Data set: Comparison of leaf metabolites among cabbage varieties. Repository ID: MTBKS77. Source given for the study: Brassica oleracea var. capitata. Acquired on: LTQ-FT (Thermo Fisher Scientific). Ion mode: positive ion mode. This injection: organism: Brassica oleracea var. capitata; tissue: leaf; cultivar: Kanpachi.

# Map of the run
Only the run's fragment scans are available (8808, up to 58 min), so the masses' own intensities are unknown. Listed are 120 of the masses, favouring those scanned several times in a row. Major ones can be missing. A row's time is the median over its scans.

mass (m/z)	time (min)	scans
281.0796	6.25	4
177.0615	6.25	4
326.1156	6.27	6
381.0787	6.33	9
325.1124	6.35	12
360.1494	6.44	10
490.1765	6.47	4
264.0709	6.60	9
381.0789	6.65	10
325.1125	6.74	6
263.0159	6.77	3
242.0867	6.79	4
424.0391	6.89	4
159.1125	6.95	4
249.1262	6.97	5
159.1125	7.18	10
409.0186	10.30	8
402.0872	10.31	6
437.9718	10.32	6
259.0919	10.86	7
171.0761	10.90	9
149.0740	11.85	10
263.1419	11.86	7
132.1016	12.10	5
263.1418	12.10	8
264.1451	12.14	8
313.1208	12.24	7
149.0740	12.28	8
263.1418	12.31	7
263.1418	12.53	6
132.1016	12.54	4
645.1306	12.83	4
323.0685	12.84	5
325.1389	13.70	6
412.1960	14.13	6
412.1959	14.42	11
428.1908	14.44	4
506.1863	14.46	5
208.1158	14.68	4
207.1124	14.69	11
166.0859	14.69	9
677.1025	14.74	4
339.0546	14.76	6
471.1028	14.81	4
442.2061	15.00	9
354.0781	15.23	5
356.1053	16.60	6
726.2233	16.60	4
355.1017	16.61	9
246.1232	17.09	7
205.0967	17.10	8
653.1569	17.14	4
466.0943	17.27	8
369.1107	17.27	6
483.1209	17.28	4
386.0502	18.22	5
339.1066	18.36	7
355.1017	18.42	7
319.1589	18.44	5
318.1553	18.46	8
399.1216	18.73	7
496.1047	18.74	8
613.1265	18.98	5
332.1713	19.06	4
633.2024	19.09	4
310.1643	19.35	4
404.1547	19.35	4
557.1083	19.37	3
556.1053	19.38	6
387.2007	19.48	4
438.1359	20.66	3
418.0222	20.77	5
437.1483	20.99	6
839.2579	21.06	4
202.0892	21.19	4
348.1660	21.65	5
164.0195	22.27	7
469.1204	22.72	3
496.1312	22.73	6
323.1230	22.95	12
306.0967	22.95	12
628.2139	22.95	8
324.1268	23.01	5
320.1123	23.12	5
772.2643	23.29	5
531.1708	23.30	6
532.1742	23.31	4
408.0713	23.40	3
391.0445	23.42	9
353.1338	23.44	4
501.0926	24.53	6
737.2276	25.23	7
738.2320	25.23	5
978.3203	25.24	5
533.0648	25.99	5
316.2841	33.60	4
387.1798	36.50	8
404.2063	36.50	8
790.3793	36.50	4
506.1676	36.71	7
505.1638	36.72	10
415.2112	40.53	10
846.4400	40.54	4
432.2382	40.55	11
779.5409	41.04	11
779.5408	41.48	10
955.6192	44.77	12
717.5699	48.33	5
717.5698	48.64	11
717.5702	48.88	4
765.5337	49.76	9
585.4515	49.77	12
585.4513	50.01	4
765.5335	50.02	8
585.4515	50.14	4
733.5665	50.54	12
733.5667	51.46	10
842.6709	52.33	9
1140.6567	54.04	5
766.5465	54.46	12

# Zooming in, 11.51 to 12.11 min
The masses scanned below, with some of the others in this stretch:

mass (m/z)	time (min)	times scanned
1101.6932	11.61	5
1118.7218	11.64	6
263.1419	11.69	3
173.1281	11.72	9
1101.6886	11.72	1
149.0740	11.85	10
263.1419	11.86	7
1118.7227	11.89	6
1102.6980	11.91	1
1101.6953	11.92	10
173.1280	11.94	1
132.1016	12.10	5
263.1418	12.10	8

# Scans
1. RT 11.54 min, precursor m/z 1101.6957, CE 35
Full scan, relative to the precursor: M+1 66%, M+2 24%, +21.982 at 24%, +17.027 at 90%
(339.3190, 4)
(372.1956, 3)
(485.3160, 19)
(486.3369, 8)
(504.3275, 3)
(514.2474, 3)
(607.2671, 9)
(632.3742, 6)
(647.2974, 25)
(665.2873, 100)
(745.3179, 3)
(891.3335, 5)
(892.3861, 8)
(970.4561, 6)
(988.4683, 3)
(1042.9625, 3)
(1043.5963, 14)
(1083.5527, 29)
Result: Tentatively Aureobasidin A, CCC(C)C1NC(=O)C2CCCN2C(=O)C(Cc2ccccc2)N(C)C(=O)C(Cc2ccccc2)NC(=O)C(C(C)C)N(C)C(=O)C(C(C)CC)OC(=O)C(C(C)(C)O)N(C)C(=O)C(CC(C)C)NC(=O)C(C(C)C)N(C)C1=O or a related isomer (C60H92N8O11, [M+H]+). Estimated probability 0.56.

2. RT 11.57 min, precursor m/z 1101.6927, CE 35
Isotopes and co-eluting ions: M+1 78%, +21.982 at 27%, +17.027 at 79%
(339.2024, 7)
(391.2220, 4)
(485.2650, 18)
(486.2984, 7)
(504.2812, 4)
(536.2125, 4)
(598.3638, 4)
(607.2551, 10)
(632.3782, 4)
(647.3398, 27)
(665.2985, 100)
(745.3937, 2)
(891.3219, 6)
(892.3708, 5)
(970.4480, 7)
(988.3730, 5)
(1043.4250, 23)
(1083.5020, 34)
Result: Tentatively Aureobasidin A, CCC(C)C1NC(=O)C2CCCN2C(=O)C(Cc2ccccc2)N(C)C(=O)C(Cc2ccccc2)NC(=O)C(C(C)C)N(C)C(=O)C(C(C)CC)OC(=O)C(C(C)(C)O)N(C)C(=O)C(CC(C)C)NC(=O)C(C(C)C)N(C)C1=O or a related isomer (C60H92N8O11, [M+H]+). A better scan would help confirm this. Estimated probability 0.52.

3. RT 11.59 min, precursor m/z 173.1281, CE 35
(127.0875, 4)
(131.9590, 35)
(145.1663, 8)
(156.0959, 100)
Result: Composition C8H17N2O2+; not identified further. A better scan would help confirm this. Some main peaks are unassigned, so the spectrum may be mixed.

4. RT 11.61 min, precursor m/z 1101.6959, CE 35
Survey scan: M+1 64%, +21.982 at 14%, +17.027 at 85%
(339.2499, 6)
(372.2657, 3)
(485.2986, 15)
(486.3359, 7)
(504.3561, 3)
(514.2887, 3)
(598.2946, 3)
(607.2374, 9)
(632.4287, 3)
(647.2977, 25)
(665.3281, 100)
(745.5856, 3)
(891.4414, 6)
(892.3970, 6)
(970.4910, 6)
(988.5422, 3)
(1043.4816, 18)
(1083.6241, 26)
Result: Tentatively Aureobasidin A, CCC(C)C1NC(=O)C2CCCN2C(=O)C(Cc2ccccc2)N(C)C(=O)C(Cc2ccccc2)NC(=O)C(C(C)C)N(C)C(=O)C(C(C)CC)OC(=O)C(C(C)(C)O)N(C)C(=O)C(CC(C)C)NC(=O)C(C(C)C)N(C)C1=O or a related isomer (C60H92N8O11, [M+H]+). A better scan would help confirm this. Estimated probability 0.52.

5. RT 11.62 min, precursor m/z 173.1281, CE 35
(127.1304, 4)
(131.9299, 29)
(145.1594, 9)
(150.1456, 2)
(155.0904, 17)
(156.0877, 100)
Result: Best ion formula, uncertain: C8H17N2O2+. A better scan would help confirm this. Some main peaks are unassigned, so the spectrum may be mixed.

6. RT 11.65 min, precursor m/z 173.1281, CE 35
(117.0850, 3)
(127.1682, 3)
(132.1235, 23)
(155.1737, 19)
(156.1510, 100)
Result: Best ion formula, uncertain: C8H17N2O2+. A better scan would help confirm this. Some main peaks are unassigned, so the spectrum may be mixed.

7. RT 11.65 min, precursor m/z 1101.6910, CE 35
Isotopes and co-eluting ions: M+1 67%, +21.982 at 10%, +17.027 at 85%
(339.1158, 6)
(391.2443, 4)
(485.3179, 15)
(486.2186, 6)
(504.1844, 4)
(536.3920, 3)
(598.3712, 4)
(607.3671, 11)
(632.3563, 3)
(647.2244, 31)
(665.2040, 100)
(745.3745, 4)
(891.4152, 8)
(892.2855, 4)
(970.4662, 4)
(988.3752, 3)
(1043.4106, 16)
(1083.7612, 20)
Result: Tentatively Aureobasidin A, CCC(C)C1NC(=O)C2CCCN2C(=O)C(Cc2ccccc2)N(C)C(=O)C(Cc2ccccc2)NC(=O)C(C(C)C)N(C)C(=O)C(C(C)CC)OC(=O)C(C(C)(C)O)N(C)C(=O)C(CC(C)C)NC(=O)C(C(C)C)N(C)C1=O or a related isomer (C60H92N8O11, [M+H]+). A better scan would help confirm this. Estimated probability 0.52.

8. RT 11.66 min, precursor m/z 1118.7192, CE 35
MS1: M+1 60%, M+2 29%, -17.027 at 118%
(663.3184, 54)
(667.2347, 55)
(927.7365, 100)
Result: Best ion formula, uncertain: C60H96N9O11+. This ion alone may not settle the call. Estimated probability 0.74.
Peak formulas, by exact mass:
- 667.2347: C31H35N6O11+

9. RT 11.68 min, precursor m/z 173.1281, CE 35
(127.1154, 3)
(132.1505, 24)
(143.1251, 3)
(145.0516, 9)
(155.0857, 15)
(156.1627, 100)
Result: Best ion formula, uncertain: C8H17N2O2+. A better scan would help confirm this. Some main peaks are unassigned, so the spectrum may be mixed.

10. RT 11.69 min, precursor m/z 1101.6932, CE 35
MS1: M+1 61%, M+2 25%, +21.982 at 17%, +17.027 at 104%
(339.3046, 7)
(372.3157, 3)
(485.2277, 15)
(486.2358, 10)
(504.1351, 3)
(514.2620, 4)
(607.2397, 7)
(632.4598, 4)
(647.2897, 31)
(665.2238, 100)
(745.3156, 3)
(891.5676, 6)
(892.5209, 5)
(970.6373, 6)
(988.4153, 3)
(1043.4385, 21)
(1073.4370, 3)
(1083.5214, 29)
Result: Tentatively Aureobasidin A, CCC(C)C1NC(=O)C2CCCN2C(=O)C(Cc2ccccc2)N(C)C(=O)C(Cc2ccccc2)NC(=O)C(C(C)C)N(C)C(=O)C(C(C)CC)OC(=O)C(C(C)(C)O)N(C)C(=O)C(CC(C)C)NC(=O)C(C(C)C)N(C)C1=O or a related isomer (C60H92N8O11, [M+H]+). A better scan would help confirm this. Estimated probability 0.52.
Peak formulas, by exact mass:
- 892.5209: C47H70N7O10+
- 665.2238: C31H33N6O11+
- 339.3046: C25H39+

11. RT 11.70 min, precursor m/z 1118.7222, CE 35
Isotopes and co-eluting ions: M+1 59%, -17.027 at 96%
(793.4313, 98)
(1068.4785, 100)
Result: Best ion formula, uncertain: C60H96N9O11+. This ion alone may not settle the call. Some main peaks are unassigned, so the spectrum may be mixed.

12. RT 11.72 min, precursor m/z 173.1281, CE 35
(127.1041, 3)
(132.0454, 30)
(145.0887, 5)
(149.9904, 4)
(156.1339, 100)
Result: Best ion formula, uncertain: C8H17N2O2+. A better scan would help confirm this. Some main peaks are unassigned, so the spectrum may be mixed.

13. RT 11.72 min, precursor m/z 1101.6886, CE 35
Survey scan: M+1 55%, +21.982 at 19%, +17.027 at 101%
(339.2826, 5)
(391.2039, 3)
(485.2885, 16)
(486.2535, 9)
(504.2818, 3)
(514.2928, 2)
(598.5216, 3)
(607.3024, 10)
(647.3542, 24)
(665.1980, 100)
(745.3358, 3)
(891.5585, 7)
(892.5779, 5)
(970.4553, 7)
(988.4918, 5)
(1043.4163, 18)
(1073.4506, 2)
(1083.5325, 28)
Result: Tentatively Aureobasidin A, CCC(C)C1NC(=O)C2CCCN2C(=O)C(Cc2ccccc2)N(C)C(=O)C(Cc2ccccc2)NC(=O)C(C(C)C)N(C)C(=O)C(C(C)CC)OC(=O)C(C(C)(C)O)N(C)C(=O)C(CC(C)C)NC(=O)C(C(C)C)N(C)C1=O or a related isomer (C60H92N8O11, [M+H]+). A better scan would help confirm this. Estimated probability 0.52.
Peak formulas, by exact mass:
- 665.1980: C29H29N8O11+

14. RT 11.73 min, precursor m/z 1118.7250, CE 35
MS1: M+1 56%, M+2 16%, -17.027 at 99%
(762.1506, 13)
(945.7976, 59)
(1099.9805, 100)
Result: Best ion formula, uncertain: C60H96N9O11+. This ion alone may not settle the call. Some main peaks are unassigned, so the spectrum may be mixed.

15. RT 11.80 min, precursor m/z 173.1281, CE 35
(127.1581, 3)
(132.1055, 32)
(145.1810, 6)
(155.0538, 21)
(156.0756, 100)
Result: Best ion formula, uncertain: C8H17N2O2+. A better scan would help confirm this. Some main peaks are unassigned, so the spectrum may be mixed.

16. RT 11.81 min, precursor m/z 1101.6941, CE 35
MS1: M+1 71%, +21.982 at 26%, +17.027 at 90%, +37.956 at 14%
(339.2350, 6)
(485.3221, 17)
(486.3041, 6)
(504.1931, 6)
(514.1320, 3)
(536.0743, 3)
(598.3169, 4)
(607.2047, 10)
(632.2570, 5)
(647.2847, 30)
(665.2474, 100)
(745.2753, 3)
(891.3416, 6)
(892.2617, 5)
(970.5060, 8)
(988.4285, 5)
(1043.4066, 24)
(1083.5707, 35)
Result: Tentatively Aureobasidin A, CCC(C)C1NC(=O)C2CCCN2C(=O)C(Cc2ccccc2)N(C)C(=O)C(Cc2ccccc2)NC(=O)C(C(C)C)N(C)C(=O)C(C(C)CC)OC(=O)C(C(C)(C)O)N(C)C(=O)C(CC(C)C)NC(=O)C(C(C)C)N(C)C1=O or a related isomer (C60H92N8O11, [M+H]+). Estimated probability 0.56.
Peak formulas, by exact mass:
- 665.2474: C33H37N4O11+

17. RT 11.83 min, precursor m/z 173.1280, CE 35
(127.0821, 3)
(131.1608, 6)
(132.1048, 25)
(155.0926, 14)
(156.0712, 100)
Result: Best ion formula, uncertain: C8H17N2O2+. A better scan would help confirm this. Some main peaks are unassigned, so the spectrum may be mixed. The spectrum may be mixed.

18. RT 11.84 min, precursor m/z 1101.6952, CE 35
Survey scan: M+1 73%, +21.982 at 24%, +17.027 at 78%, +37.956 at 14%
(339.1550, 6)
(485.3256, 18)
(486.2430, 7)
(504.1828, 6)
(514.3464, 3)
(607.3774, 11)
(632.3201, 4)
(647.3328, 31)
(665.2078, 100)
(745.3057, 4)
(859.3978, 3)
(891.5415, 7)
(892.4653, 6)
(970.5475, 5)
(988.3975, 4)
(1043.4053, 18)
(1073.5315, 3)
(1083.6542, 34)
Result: Tentatively Aureobasidin A, CCC(C)C1NC(=O)C2CCCN2C(=O)C(Cc2ccccc2)N(C)C(=O)C(Cc2ccccc2)NC(=O)C(C(C)C)N(C)C(=O)C(C(C)CC)OC(=O)C(C(C)(C)O)N(C)C(=O)C(CC(C)C)NC(=O)C(C(C)C)N(C)C1=O or a related isomer (C60H92N8O11, [M+H]+). A better scan would help confirm this. Estimated probability 0.52.
Peak formulas, by exact mass:
- 970.5475: C54H76N5O11+

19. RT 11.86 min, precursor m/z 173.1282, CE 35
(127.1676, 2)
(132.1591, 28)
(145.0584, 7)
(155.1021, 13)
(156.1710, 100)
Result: Best ion formula, uncertain: C8H17N2O2+. A better scan would help confirm this. Some main peaks are unassigned, so the spectrum may be mixed. The spectrum may be mixed.

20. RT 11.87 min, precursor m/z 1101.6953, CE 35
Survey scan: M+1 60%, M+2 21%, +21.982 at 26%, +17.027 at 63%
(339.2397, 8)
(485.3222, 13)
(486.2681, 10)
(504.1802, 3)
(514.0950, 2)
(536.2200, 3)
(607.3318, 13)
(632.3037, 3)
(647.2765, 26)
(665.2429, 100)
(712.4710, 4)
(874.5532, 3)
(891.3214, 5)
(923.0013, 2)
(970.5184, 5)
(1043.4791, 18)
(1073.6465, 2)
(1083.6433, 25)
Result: Tentatively Aureobasidin A, CCC(C)C1NC(=O)C2CCCN2C(=O)C(Cc2ccccc2)N(C)C(=O)C(Cc2ccccc2)NC(=O)C(C(C)C)N(C)C(=O)C(C(C)CC)OC(=O)C(C(C)(C)O)N(C)C(=O)C(CC(C)C)NC(=O)C(C(C)C)N(C)C1=O or a related isomer (C60H92N8O11, [M+H]+). A better scan would help confirm this. Estimated probability 0.52.
Peak formulas, by exact mass:
- 665.2429: C33H37N4O11+

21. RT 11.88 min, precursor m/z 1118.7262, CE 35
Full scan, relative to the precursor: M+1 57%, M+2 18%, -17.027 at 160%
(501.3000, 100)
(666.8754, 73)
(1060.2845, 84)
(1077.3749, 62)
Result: Best ion formula, uncertain: C60H96N9O11+. This ion alone may not settle the call. Some main peaks are unassigned, so the spectrum may be mixed.

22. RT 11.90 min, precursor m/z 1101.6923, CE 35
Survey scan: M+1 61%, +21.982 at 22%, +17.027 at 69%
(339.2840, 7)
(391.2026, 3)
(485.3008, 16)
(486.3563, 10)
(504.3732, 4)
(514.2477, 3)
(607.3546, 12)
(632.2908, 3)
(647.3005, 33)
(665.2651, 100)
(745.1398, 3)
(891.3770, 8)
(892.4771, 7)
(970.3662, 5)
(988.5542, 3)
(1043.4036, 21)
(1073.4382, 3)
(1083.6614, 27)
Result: Tentatively Aureobasidin A, CCC(C)C1NC(=O)C2CCCN2C(=O)C(Cc2ccccc2)N(C)C(=O)C(Cc2ccccc2)NC(=O)C(C(C)C)N(C)C(=O)C(C(C)CC)OC(=O)C(C(C)(C)O)N(C)C(=O)C(CC(C)C)NC(=O)C(C(C)C)N(C)C1=O or a related isomer (C60H92N8O11, [M+H]+). A better scan would help confirm this. Estimated probability 0.52.
Peak formulas, by exact mass:
- 892.4771: C46H66N7O11+

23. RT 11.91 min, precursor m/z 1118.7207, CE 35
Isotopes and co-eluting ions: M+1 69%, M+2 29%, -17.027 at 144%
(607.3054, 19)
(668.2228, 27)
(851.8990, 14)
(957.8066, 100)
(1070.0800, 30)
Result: Best ion formula, uncertain: C60H96N9O11+. This ion alone may not settle the call. Some main peaks are unassigned, so the spectrum may be mixed.

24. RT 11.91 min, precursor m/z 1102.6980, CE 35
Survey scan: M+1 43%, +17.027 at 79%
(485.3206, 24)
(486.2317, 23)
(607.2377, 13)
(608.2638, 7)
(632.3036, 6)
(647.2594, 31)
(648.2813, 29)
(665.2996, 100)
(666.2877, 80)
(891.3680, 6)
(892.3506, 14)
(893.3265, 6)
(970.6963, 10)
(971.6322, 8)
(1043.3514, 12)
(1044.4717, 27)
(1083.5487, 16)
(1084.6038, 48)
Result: Tentatively Aureobasidin A, CCC(C)C1NC(=O)C2CCCN2C(=O)C(Cc2ccccc2)N(C)C(=O)C(Cc2ccccc2)NC(=O)C(C(C)C)N(C)C(=O)C(C(C)CC)OC(=O)C(C(C)(C)O)N(C)C(=O)C(CC(C)C)NC(=O)C(C(C)C)N(C)C1=O or a related isomer (C60H92N8O11, [M+H]+). The selected precursor is its M+1 isotope peak. Estimated probability 0.52.

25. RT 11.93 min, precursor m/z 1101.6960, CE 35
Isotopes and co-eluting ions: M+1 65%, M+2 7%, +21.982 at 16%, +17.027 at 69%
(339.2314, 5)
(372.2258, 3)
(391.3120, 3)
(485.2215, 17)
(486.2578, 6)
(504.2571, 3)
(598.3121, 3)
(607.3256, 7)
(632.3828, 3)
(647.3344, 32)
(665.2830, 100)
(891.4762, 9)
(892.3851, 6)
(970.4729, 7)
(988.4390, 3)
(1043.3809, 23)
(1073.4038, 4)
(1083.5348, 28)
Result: Tentatively Aureobasidin A, CCC(C)C1NC(=O)C2CCCN2C(=O)C(Cc2ccccc2)N(C)C(=O)C(Cc2ccccc2)NC(=O)C(C(C)C)N(C)C(=O)C(C(C)CC)OC(=O)C(C(C)(C)O)N(C)C(=O)C(CC(C)C)NC(=O)C(C(C)C)N(C)C1=O or a related isomer (C60H92N8O11, [M+H]+). Estimated probability 0.56.

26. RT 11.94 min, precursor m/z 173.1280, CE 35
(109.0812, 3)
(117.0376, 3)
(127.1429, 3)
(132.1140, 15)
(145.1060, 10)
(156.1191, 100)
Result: Composition C8H17N2O2+; not identified further. A better scan would help confirm this. Some main peaks are unassigned, so the spectrum may be mixed.

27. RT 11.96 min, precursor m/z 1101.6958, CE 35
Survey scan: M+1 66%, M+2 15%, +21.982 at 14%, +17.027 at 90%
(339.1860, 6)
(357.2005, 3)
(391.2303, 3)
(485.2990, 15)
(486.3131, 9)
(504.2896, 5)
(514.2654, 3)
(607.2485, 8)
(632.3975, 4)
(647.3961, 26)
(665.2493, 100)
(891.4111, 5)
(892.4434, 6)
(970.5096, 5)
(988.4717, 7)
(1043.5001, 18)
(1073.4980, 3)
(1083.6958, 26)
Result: Tentatively Aureobasidin A, CCC(C)C1NC(=O)C2CCCN2C(=O)C(Cc2ccccc2)N(C)C(=O)C(Cc2ccccc2)NC(=O)C(C(C)C)N(C)C(=O)C(C(C)CC)OC(=O)C(C(C)(C)O)N(C)C(=O)C(CC(C)C)NC(=O)C(C(C)C)N(C)C1=O or a related isomer (C60H92N8O11, [M+H]+). A better scan would help confirm this. Estimated probability 0.52.
Peak formulas, by exact mass:
- 1083.6958: C60H91N8O10+ loss of H2O
- 665.2493: C33H37N4O11+

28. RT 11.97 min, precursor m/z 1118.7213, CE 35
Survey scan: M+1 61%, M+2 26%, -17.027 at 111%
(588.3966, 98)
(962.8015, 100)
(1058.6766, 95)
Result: Best ion formula, uncertain: C60H96N9O11+. This ion alone may not settle the call. Some main peaks are unassigned, so the spectrum may be mixed.

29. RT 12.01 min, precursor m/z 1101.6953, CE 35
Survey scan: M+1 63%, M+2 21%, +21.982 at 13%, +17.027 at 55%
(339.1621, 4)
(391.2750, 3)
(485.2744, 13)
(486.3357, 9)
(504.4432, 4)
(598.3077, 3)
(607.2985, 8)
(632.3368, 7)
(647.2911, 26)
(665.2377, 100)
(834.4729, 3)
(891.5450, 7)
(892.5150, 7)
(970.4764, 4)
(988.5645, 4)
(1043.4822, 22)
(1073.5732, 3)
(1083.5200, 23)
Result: Tentatively Aureobasidin A, CCC(C)C1NC(=O)C2CCCN2C(=O)C(Cc2ccccc2)N(C)C(=O)C(Cc2ccccc2)NC(=O)C(C(C)C)N(C)C(=O)C(C(C)CC)OC(=O)C(C(C)(C)O)N(C)C(=O)C(CC(C)C)NC(=O)C(C(C)C)N(C)C1=O or a related isomer (C60H92N8O11, [M+H]+). A better scan would help confirm this. Estimated probability 0.52.
Peak formulas, by exact mass:
- 665.2377: C30H33N8O10+

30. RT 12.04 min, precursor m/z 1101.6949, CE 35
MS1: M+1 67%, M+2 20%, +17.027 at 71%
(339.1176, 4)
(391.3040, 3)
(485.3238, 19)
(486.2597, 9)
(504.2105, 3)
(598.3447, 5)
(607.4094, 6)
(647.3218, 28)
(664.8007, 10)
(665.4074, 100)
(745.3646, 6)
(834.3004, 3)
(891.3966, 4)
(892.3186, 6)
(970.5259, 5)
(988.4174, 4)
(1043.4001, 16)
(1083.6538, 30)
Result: Tentatively Aureobasidin A, CCC(C)C1NC(=O)C2CCCN2C(=O)C(Cc2ccccc2)N(C)C(=O)C(Cc2ccccc2)NC(=O)C(C(C)C)N(C)C(=O)C(C(C)CC)OC(=O)C(C(C)(C)O)N(C)C(=O)C(CC(C)C)NC(=O)C(C(C)C)N(C)C1=O or a related isomer (C60H92N8O11, [M+H]+). A better scan would help confirm this. Estimated probability 0.52.

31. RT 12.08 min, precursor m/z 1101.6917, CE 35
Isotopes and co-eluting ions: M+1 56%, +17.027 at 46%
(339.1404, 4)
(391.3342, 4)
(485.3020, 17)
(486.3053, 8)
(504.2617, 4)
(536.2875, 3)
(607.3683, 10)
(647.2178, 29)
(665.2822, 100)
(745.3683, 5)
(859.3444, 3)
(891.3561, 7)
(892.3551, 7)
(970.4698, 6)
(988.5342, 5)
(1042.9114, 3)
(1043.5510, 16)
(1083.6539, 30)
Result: Tentatively Aureobasidin A, CCC(C)C1NC(=O)C2CCCN2C(=O)C(Cc2ccccc2)N(C)C(=O)C(Cc2ccccc2)NC(=O)C(C(C)C)N(C)C(=O)C(C(C)CC)OC(=O)C(C(C)(C)O)N(C)C(=O)C(CC(C)C)NC(=O)C(C(C)C)N(C)C1=O or a related isomer (C60H92N8O11, [M+H]+). A better scan would help confirm this. Estimated probability 0.52.
Peak formulas, by exact mass:
- 665.2822: C34H41N4O10+

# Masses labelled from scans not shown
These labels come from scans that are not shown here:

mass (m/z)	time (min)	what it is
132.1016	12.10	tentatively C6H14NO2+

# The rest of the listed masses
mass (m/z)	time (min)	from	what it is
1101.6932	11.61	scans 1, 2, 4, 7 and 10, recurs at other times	tentatively Aureobasidin A or an isomer, C60H92N8O11 [M+H]+ (perhaps background, or a peak's tail)
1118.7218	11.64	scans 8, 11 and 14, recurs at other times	tentatively C60H96N9O11+ (perhaps background, or a peak's tail)
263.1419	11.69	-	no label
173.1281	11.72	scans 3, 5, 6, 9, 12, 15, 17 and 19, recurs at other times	probably C8H17N2O2+ (the spectrum may be mixed) (perhaps background, or a peak's tail)
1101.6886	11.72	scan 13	tentatively Aureobasidin A or an isomer, C60H92N8O11 [M+H]+
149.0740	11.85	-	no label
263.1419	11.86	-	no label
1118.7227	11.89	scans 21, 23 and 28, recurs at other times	tentatively C60H96N9O11+ (the spectrum may be mixed) (perhaps background, or a peak's tail)
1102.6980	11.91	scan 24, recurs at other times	perhaps an isotope peak of C60H93N8O11+ (perhaps background, or a peak's tail)
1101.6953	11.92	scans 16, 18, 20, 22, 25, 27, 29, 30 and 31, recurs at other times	tentatively Aureobasidin A or an isomer, C60H92N8O11 [M+H]+ (perhaps background, or a peak's tail)
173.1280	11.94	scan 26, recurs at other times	probably C8H17N2O2+ (the spectrum may be mixed) (perhaps background, or a peak's tail)
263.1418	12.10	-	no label